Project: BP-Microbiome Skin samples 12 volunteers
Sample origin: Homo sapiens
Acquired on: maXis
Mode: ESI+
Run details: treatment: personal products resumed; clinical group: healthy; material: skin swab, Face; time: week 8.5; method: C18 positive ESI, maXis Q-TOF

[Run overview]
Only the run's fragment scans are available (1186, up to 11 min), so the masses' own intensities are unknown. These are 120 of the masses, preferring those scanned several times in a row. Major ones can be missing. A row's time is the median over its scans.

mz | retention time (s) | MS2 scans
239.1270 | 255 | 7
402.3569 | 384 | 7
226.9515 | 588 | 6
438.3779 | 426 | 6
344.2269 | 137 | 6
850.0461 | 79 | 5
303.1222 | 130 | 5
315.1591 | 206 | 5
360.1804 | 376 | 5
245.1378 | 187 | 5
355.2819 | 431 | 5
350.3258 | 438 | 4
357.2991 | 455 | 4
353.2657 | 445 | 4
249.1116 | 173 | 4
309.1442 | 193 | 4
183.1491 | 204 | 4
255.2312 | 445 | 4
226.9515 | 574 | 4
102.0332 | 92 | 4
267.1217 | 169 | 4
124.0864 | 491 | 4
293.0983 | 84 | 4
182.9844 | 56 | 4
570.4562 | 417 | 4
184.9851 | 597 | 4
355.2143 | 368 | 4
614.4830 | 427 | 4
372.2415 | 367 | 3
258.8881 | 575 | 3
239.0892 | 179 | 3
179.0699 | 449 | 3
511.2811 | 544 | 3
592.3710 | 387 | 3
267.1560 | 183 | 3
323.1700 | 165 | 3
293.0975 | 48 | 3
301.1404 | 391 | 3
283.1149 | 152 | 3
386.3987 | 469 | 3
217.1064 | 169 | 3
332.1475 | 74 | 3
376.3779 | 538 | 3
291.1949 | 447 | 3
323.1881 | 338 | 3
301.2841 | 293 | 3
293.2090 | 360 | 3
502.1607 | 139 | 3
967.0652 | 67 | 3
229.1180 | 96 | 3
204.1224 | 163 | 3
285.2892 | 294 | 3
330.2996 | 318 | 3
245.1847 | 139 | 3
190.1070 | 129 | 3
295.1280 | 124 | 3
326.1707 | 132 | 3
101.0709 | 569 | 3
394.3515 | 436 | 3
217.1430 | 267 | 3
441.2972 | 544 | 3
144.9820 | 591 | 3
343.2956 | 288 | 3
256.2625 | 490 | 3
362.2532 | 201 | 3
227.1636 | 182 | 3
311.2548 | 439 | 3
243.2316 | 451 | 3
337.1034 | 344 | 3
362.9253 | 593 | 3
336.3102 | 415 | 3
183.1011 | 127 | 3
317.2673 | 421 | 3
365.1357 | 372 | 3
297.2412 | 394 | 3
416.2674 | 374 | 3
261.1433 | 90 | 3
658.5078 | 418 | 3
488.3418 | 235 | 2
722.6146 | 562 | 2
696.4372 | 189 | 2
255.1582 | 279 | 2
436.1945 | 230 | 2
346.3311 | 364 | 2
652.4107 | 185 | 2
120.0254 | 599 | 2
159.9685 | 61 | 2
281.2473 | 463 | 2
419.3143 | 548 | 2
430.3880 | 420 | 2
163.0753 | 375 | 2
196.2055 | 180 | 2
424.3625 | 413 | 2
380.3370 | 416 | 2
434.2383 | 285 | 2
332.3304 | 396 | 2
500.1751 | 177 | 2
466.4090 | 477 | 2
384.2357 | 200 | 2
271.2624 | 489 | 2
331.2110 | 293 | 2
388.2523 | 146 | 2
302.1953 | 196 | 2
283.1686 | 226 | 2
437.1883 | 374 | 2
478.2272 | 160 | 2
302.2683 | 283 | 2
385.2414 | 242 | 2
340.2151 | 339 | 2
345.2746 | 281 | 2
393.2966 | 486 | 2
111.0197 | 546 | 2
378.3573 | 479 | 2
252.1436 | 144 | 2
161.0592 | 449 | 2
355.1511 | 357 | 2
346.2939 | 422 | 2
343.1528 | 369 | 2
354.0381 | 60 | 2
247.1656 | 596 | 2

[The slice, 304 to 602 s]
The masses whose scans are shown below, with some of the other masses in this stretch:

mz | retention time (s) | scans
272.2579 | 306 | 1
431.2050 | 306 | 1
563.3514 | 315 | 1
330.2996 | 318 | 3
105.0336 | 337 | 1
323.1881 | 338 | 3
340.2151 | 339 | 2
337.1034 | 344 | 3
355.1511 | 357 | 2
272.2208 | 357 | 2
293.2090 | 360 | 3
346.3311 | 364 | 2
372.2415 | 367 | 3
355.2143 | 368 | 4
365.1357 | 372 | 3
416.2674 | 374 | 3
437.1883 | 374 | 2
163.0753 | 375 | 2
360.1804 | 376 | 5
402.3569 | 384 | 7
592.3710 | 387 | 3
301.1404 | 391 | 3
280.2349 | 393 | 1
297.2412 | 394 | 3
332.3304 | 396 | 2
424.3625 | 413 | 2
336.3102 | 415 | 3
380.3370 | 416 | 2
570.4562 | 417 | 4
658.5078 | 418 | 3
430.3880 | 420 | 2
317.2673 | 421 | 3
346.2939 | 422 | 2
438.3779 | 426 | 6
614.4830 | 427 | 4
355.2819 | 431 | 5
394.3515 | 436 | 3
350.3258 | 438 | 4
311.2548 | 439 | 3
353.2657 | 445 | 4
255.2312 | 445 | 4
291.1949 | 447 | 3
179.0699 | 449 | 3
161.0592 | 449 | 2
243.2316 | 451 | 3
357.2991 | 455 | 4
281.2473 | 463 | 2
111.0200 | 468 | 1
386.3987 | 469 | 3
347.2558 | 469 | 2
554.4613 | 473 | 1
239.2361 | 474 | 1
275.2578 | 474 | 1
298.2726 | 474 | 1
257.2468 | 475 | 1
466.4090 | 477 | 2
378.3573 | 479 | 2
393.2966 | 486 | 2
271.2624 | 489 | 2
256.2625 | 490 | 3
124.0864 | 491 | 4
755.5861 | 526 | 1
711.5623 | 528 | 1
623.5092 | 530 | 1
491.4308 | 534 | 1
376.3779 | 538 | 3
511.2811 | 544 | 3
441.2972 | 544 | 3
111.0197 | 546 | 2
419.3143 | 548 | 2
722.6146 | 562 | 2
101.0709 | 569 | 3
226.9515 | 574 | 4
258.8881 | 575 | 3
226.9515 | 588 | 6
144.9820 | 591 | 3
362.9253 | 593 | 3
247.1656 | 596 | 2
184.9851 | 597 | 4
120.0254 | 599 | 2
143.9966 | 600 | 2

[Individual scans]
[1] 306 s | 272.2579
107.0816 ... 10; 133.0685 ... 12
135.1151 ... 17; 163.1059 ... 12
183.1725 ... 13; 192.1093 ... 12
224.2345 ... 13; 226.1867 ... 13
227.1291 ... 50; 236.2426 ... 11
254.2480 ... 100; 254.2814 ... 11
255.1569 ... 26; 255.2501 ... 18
Ion formula C16H34NO2+; adduct and structure open. Some main peaks are unassigned, so the spectrum may be mixed.

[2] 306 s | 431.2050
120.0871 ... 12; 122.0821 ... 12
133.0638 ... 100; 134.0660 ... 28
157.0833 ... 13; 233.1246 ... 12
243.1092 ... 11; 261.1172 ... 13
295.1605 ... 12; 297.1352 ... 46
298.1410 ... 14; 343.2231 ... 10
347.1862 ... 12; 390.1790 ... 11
Tentative composition C24H31O7+. This scan alone may not settle the call.
Annotated peaks:
  133.0638 C9H9O+
  297.1352 C15H21O6+
  347.1862 C20H27O5+ (loss of C4H4O2)

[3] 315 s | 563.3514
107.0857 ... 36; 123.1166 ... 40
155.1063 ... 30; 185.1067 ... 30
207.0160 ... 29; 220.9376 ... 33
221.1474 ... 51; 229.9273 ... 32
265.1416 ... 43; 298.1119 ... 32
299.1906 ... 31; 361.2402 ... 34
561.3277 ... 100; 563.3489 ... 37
By mass alone: 123.1166 C9H15+, 107.0857 C8H11+.

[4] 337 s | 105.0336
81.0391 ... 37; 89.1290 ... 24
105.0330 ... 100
Tentative composition C7H5O+. This scan alone may not settle the call.

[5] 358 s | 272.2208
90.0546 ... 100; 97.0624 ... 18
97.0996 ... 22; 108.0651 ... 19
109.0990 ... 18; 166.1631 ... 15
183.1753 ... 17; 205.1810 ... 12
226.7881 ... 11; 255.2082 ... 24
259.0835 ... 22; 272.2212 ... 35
Ion formula C15H30NO3+; adduct and structure open.
Annotated peaks:
  90.0546 C3H8NO2+
  97.0996 C7H13+
  108.0651 C3H10NO3+
  183.1753 C12H23O+ (loss of C3H7NO2)
  205.1810 C11H25O3+ (loss of C4H5N)
  272.2212 C15H30NO3+ precursor
Chance of each structure for C15H29NO3 [M+H]+:
  2-(dodecanoylamino)propanoic acid, CCCCCCCCCCCC(=O)NC(C)C(=O)O: 0.18
  N-Dodecanoyl-N-methylglycine, CCCCCCCCCCCC(=O)N(C)CC(=O)O: 0.04
  none of these: 0.78

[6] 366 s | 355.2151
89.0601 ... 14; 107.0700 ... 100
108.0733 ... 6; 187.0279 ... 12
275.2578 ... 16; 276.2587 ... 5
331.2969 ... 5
Ion formula C16H35O6S+; adduct and structure open. Another ion of the same compound would help confirm this.
Annotated peaks:
  89.0601 C4H9O2+
  107.0700 C4H11O3+
  187.0279 C4H11O6S+
  275.2578 C16H35O3+ (loss of SO3)

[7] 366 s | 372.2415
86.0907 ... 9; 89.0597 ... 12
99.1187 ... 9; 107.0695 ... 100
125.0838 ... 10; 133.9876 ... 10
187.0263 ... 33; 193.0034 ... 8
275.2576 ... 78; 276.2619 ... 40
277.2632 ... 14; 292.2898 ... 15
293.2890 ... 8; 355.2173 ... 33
[M+NH4]+ of C16H34O6S; a weak lead is 2-(2-dodecoxyethoxy)ethyl hydrogen sulfate, CCCCCCCCCCCCOCCOCCOS(=O)(=O)O or something close to it.
Annotated peaks:
  89.0597 C4H9O2+
  107.0695 C4H11O3+
  187.0263 C4H11O6S+
  275.2576 C16H35O3+ (loss of H3NO3S)
  355.2173 C16H35O6S+ (loss of NH3)

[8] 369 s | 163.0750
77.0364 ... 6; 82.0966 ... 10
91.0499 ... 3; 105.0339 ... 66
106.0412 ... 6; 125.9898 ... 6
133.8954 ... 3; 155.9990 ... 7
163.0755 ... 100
C10H11O2+; most likely C10H10O2 as [M+H]+. No structure assigned.
Annotated peaks:
  105.0339 C7H5O+ (loss of C3H6O)
  163.0755 C10H11O2+ precursor

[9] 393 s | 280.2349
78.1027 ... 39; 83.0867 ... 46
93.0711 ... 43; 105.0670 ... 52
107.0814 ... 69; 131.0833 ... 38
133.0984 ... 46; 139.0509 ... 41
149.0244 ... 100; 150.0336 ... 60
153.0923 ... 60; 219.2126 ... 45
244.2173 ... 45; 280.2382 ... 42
Tentative composition C18H31O2+. The selected precursor is its M+1 isotope peak.

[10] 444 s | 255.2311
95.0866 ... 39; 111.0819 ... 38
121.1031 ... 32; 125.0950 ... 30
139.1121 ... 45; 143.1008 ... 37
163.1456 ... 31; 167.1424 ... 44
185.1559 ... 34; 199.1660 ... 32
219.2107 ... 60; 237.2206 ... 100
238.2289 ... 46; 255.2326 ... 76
Ion formula C16H31O2+; adduct and structure open.
Annotated peaks:
  95.0866 C7H11+
  125.0950 C8H13O+
  139.1121 C9H15O+
  167.1424 C11H19O+ (loss of C5H12O)
  219.2107 C16H27+ (loss of 2 H2O)
  237.2206 C16H29O+ (loss of H2O)
  255.2326 C16H31O2+ precursor

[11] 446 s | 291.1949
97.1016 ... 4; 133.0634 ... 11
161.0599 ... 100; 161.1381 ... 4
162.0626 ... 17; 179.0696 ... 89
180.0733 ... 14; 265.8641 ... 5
C18H26O3, seen as [M+H]+; assigned to Octinoxate, CCCCC(CC)COC(=O)C=Cc1ccc(OC)cc1.
Annotated peaks:
  97.1016 C7H13+
  133.0634 C9H9O+ (*C=Cc1ccc(OC)cc1)
  161.0599 C10H9O2+ (*C(=O)C=Cc1ccc(OC)cc1)
  179.0696 C10H11O3+ (*OC(=O)C=Cc1ccc(OC)cc1)
Chance of each structure for C18H26O3 [M+H]+:
  Octinoxate, CCCCC(CC)COC(=O)C=Cc1ccc(OC)cc1: 0.97
  none of these: 0.03

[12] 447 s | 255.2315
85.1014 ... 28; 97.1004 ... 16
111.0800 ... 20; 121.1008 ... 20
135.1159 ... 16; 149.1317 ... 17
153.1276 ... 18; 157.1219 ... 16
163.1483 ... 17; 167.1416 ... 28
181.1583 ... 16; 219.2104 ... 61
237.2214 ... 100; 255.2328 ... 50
Ion formula C16H31O2+; adduct and structure open.
Annotated peaks:
  85.1014 C6H13+
  97.1004 C7H13+
  111.0800 C7H11O+
  121.1008 C9H13+
  135.1159 C10H15+
  153.1276 C10H17O+
  157.1219 C9H17O2+ (loss of C7H14)
  167.1416 C11H19O+ (loss of C5H12O)
  181.1583 C12H21O+ (loss of C4H10O)
  219.2104 C16H27+ (loss of 2 H2O)
  237.2214 C16H29O+ (loss of H2O)
  255.2328 C16H31O2+ precursor

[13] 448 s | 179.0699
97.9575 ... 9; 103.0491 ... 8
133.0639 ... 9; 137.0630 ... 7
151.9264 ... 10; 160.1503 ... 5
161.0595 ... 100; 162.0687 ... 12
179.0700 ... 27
Ion formula C10H11O3+; adduct and structure open. May be an in-source fragment.
Annotated peaks:
  133.0639 C9H9O+ (loss of CH2O2)
  161.0595 C10H9O2+ (loss of H2O)
  179.0700 C10H11O3+ precursor

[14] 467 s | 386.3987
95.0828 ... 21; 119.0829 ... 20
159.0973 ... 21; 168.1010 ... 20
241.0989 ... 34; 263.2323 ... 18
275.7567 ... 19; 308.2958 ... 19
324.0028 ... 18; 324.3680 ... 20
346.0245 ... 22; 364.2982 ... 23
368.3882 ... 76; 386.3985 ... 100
Tentative composition C24H52NO2+. Some main peaks are unassigned, so the spectrum may be mixed.

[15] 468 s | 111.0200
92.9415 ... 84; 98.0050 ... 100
Tentative composition C2H8O3P+. This scan alone may not settle the call. Some main peaks are unassigned, so the spectrum may be mixed.

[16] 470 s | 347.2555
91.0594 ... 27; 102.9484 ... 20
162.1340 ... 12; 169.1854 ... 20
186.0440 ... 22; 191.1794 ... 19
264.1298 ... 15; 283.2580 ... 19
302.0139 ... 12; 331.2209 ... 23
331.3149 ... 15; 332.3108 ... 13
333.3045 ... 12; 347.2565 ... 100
Tentative composition C20H36NaO3+. Another ion of the same compound would help confirm this.

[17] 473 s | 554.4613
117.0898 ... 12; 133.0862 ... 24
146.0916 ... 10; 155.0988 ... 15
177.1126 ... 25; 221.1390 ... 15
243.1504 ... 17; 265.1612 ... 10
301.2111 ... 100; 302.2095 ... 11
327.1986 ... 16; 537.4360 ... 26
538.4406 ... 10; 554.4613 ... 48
Ion formula C29H64NO8+; adduct and structure open. This scan alone may not settle the call.

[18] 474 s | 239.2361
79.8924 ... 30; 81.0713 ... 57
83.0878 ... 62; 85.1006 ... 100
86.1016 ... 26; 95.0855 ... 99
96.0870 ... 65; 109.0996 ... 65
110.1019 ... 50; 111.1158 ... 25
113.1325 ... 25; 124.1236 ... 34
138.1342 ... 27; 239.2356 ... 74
Ion formula C16H31O+; adduct and structure open. This scan alone may not settle the call.

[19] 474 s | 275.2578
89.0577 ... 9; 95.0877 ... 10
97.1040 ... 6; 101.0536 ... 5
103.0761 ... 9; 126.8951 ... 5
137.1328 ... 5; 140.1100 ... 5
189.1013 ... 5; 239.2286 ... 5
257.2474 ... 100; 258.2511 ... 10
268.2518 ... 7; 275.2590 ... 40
Tentative composition C16H35O3+.
Annotated peaks:
  103.0761 C5H11O2+
  137.1328 C10H17+
  257.2474 C16H33O2+ (loss of H2O)
  275.2590 C16H35O3+ precursor

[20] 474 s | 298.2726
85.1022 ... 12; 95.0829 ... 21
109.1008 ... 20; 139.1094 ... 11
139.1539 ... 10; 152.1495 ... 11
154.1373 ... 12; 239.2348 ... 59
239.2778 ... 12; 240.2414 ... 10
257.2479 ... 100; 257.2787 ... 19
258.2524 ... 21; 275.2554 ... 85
Tentative composition C18H36NO2+. Some main peaks are unassigned, so the spectrum may be mixed.

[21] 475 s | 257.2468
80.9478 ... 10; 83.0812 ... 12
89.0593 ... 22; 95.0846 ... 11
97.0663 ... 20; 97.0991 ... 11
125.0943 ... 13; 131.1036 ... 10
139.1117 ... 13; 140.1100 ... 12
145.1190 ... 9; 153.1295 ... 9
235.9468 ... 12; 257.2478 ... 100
C16H33O2+; most likely C16H32O2 as [M+H]+. No structure assigned.

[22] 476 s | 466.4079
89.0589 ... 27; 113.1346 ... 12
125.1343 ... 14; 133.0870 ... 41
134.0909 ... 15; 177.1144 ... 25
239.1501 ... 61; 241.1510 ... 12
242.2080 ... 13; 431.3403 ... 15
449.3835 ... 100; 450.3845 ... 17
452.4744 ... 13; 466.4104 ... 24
Tentative composition C25H56NO6+. Another ion of the same compound would help confirm this.
Annotated peaks:
  239.1501 C10H23O6+
  449.3835 C25H53O6+ (loss of NH3)
  466.4104 C25H56NO6+ precursor

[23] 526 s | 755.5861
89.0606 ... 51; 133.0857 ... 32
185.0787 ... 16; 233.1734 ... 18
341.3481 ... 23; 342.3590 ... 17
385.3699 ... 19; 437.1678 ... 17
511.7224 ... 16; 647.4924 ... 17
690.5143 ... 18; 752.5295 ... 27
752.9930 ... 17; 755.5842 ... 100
By mass alone: 89.0606 C4H9O2+. Commonly read as 89.0606 (polyethylene glycol unit), though other structures fit.

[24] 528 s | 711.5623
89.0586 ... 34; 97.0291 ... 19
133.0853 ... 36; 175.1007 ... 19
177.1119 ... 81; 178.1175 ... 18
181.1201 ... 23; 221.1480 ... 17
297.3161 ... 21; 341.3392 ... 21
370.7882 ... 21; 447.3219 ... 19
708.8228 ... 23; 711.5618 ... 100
Tentative composition C38H79O11+. Another ion of the same compound would help confirm this.

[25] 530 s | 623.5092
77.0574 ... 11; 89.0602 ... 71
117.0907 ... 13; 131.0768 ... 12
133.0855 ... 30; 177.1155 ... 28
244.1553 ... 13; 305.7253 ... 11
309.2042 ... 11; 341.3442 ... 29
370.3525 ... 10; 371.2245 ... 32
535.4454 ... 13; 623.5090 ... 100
C34H71O9+; most likely C34H70O9 as [M+H]+. No structure assigned.

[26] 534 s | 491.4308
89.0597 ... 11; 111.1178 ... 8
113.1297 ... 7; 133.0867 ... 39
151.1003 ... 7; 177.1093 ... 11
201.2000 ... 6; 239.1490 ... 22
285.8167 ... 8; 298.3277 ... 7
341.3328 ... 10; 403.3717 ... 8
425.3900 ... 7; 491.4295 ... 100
C28H59O6+; most likely C28H58O6 as [M+H]+. No structure assigned.

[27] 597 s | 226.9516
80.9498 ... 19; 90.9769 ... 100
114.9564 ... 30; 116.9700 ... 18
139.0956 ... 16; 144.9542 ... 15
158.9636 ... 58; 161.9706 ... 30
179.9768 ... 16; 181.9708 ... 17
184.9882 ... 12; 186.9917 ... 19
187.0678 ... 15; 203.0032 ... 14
Likely salt cluster ion. This scan alone may not settle the call.

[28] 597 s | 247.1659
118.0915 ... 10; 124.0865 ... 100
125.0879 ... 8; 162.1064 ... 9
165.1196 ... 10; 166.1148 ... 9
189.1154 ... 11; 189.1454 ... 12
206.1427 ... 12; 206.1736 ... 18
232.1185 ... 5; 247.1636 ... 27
Tentative composition C12H19N6+. This scan alone may not settle the call.
Annotated peaks:
  124.0865 C6H10N3+
  247.1636 C12H19N6+ precursor

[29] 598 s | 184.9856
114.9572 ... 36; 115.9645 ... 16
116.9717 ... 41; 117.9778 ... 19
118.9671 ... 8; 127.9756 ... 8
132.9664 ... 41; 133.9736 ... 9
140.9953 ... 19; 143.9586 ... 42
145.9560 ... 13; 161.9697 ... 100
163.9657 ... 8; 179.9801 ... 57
Likely inorganic or metal-containing ion. This scan alone may not settle the call.

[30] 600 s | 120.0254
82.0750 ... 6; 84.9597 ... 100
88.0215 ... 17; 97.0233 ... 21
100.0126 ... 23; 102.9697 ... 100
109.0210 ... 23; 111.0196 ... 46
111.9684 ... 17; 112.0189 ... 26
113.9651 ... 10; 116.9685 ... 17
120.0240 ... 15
Likely inorganic or metal-containing ion.

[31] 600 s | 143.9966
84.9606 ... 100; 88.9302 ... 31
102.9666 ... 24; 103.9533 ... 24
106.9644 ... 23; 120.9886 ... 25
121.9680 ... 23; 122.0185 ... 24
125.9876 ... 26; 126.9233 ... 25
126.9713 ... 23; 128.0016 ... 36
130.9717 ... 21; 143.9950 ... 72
Likely inorganic or metal-containing ion. This scan alone may not settle the call.

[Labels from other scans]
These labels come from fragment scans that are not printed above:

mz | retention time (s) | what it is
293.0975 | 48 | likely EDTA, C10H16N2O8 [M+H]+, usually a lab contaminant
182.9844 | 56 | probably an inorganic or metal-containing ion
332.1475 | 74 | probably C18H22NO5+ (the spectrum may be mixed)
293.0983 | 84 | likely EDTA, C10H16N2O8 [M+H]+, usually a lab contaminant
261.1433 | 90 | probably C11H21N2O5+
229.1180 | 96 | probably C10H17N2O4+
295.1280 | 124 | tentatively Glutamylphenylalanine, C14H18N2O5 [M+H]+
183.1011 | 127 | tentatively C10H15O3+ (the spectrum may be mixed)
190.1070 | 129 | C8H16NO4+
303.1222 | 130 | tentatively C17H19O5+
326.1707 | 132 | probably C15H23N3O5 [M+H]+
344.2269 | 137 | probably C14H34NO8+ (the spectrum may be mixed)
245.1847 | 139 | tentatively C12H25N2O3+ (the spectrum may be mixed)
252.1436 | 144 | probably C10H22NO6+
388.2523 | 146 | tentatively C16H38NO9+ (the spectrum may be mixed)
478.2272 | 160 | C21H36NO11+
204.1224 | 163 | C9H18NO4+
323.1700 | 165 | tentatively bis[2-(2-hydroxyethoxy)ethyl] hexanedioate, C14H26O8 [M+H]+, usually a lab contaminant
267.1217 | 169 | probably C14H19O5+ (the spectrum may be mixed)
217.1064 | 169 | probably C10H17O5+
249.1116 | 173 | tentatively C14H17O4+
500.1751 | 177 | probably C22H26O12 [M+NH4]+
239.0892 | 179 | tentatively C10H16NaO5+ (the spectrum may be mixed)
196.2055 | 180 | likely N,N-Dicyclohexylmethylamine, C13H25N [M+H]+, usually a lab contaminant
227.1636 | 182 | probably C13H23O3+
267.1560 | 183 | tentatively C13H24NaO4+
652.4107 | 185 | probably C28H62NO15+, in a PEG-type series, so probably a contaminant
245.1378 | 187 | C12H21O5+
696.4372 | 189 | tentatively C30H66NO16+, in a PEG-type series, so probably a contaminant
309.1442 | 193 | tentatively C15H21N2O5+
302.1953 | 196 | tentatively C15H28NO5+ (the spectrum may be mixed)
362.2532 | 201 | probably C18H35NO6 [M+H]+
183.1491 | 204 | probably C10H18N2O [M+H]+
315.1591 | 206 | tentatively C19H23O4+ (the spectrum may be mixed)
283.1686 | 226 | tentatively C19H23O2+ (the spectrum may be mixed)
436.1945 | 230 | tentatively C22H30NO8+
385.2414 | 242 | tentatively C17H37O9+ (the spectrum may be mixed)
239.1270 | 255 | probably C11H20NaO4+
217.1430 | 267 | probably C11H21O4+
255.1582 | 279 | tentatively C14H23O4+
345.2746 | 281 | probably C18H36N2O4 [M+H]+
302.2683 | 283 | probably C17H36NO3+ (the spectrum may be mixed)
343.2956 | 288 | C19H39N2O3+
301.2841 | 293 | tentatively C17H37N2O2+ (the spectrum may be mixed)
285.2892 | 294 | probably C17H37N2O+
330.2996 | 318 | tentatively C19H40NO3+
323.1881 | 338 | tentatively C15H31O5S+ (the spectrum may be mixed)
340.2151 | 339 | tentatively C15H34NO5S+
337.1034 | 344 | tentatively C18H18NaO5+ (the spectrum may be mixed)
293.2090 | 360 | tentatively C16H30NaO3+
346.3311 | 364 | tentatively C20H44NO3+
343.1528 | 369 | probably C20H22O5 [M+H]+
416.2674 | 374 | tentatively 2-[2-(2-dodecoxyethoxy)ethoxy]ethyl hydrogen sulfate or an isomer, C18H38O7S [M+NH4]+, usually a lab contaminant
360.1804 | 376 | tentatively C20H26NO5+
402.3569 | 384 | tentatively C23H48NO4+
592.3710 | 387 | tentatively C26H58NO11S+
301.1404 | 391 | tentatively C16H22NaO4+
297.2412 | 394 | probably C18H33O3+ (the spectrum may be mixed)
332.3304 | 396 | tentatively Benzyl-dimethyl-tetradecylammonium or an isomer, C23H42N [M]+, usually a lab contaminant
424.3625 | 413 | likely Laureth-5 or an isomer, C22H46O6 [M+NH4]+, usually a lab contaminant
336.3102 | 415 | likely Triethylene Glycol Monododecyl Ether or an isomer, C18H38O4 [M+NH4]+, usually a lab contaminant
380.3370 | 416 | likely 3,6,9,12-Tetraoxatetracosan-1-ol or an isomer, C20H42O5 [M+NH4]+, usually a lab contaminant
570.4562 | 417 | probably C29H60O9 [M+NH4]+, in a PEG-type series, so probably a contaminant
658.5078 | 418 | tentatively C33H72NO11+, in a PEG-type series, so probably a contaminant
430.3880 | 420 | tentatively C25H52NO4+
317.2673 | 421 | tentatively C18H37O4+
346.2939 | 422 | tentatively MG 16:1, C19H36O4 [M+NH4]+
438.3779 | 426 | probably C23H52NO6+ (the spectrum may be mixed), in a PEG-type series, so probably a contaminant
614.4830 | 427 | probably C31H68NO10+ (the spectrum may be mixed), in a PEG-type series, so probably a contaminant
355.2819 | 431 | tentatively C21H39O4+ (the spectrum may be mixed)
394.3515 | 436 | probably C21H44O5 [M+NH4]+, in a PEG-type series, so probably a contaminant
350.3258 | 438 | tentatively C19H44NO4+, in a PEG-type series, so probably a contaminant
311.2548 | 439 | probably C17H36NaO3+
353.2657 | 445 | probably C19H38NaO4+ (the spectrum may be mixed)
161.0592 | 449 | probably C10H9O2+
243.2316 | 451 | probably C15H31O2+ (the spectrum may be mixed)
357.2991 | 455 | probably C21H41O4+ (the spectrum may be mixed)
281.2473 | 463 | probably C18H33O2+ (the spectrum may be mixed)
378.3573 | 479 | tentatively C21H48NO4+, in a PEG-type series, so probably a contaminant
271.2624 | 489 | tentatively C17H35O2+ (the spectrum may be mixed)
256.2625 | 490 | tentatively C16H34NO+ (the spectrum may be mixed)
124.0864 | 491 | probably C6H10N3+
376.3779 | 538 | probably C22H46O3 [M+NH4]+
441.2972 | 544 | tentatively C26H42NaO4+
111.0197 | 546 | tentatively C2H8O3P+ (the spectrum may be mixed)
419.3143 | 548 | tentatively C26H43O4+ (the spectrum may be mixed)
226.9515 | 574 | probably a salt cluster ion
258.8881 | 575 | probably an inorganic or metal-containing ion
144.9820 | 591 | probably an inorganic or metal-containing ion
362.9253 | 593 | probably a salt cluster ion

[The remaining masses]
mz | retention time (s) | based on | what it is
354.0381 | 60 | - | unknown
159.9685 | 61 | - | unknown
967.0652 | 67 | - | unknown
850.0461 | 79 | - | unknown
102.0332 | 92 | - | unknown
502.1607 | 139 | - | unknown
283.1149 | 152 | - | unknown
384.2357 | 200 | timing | probably [M+Na]+ of the molecule that gives 362.2532 (C18H35NO6)
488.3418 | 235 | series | probably an ethoxylated polymer, in a series with steps of C2H4O
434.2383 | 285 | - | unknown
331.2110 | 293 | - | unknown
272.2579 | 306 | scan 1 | probably C16H34NO2+ (the spectrum may be mixed)
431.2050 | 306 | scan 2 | tentatively C24H31O7+
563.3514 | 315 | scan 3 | unknown
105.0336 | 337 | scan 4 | tentatively C7H5O+
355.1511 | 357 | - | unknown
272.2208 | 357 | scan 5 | C15H30NO3+
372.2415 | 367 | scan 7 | tentatively 2-(2-dodecoxyethoxy)ethyl hydrogen sulfate or an isomer, C16H34O6S [M+NH4]+, usually a lab contaminant
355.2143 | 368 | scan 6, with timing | probably [M+H]+ of the molecule that gives 372.2415 (tentatively 2-(2-dodecoxyethoxy)ethyl hydrogen sulfate or an isomer), usually a lab contaminant
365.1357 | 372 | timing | probably [M+Na]+ of the molecule that gives 343.1528 (C20H22O5)
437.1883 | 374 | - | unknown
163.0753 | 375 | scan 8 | probably C10H10O2 [M+H]+
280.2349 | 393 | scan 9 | perhaps an isotope peak of C18H31O2+
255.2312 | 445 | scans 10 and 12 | C16H31O2+
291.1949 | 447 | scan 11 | Octinoxate, C18H26O3 [M+H]+, usually a lab contaminant
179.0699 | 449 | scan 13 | C10H11O3+
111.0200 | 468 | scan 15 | tentatively C2H8O3P+ (the spectrum may be mixed)
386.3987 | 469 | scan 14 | tentatively C24H52NO2+ (the spectrum may be mixed)
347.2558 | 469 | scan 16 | tentatively C20H36NaO3+
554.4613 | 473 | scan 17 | probably C29H64NO8+, in a PEG-type series, so probably a contaminant
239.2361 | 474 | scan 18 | probably C16H31O+
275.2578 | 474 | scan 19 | tentatively C16H35O3+
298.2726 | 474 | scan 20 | tentatively C18H36NO2+ (the spectrum may be mixed)
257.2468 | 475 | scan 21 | probably C16H32O2 [M+H]+
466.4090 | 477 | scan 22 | tentatively C25H56NO6+, in a PEG-type series, so probably a contaminant
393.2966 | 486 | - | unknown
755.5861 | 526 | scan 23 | unknown
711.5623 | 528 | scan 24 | tentatively C38H79O11+
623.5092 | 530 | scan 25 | probably C34H70O9 [M+H]+
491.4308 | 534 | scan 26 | probably C28H58O6 [M+H]+
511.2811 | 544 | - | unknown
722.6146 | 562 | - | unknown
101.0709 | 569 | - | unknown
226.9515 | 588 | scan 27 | probably a salt cluster ion
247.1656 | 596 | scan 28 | tentatively C12H19N6+
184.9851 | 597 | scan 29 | probably an inorganic or metal-containing ion
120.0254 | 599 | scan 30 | probably an inorganic or metal-containing ion
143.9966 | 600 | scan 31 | probably an inorganic or metal-containing ion

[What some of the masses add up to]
- At 201 s, 2 masses probably come from one molecule, C18H35NO6: 362.2532 [M+H]+ and 384.2357 [M+Na]+.
- At 367 s, 2 masses probably come from one molecule, tentatively 2-(2-dodecoxyethoxy)ethyl hydrogen sulfate or an isomer (C16H34O6S), usually a lab contaminant: 372.2415 [M+NH4]+ and 355.2143 [M+H]+.
- At 369 s, 2 masses probably come from one molecule, C20H22O5: 343.1528 [M+H]+ and 365.1357 [M+Na]+.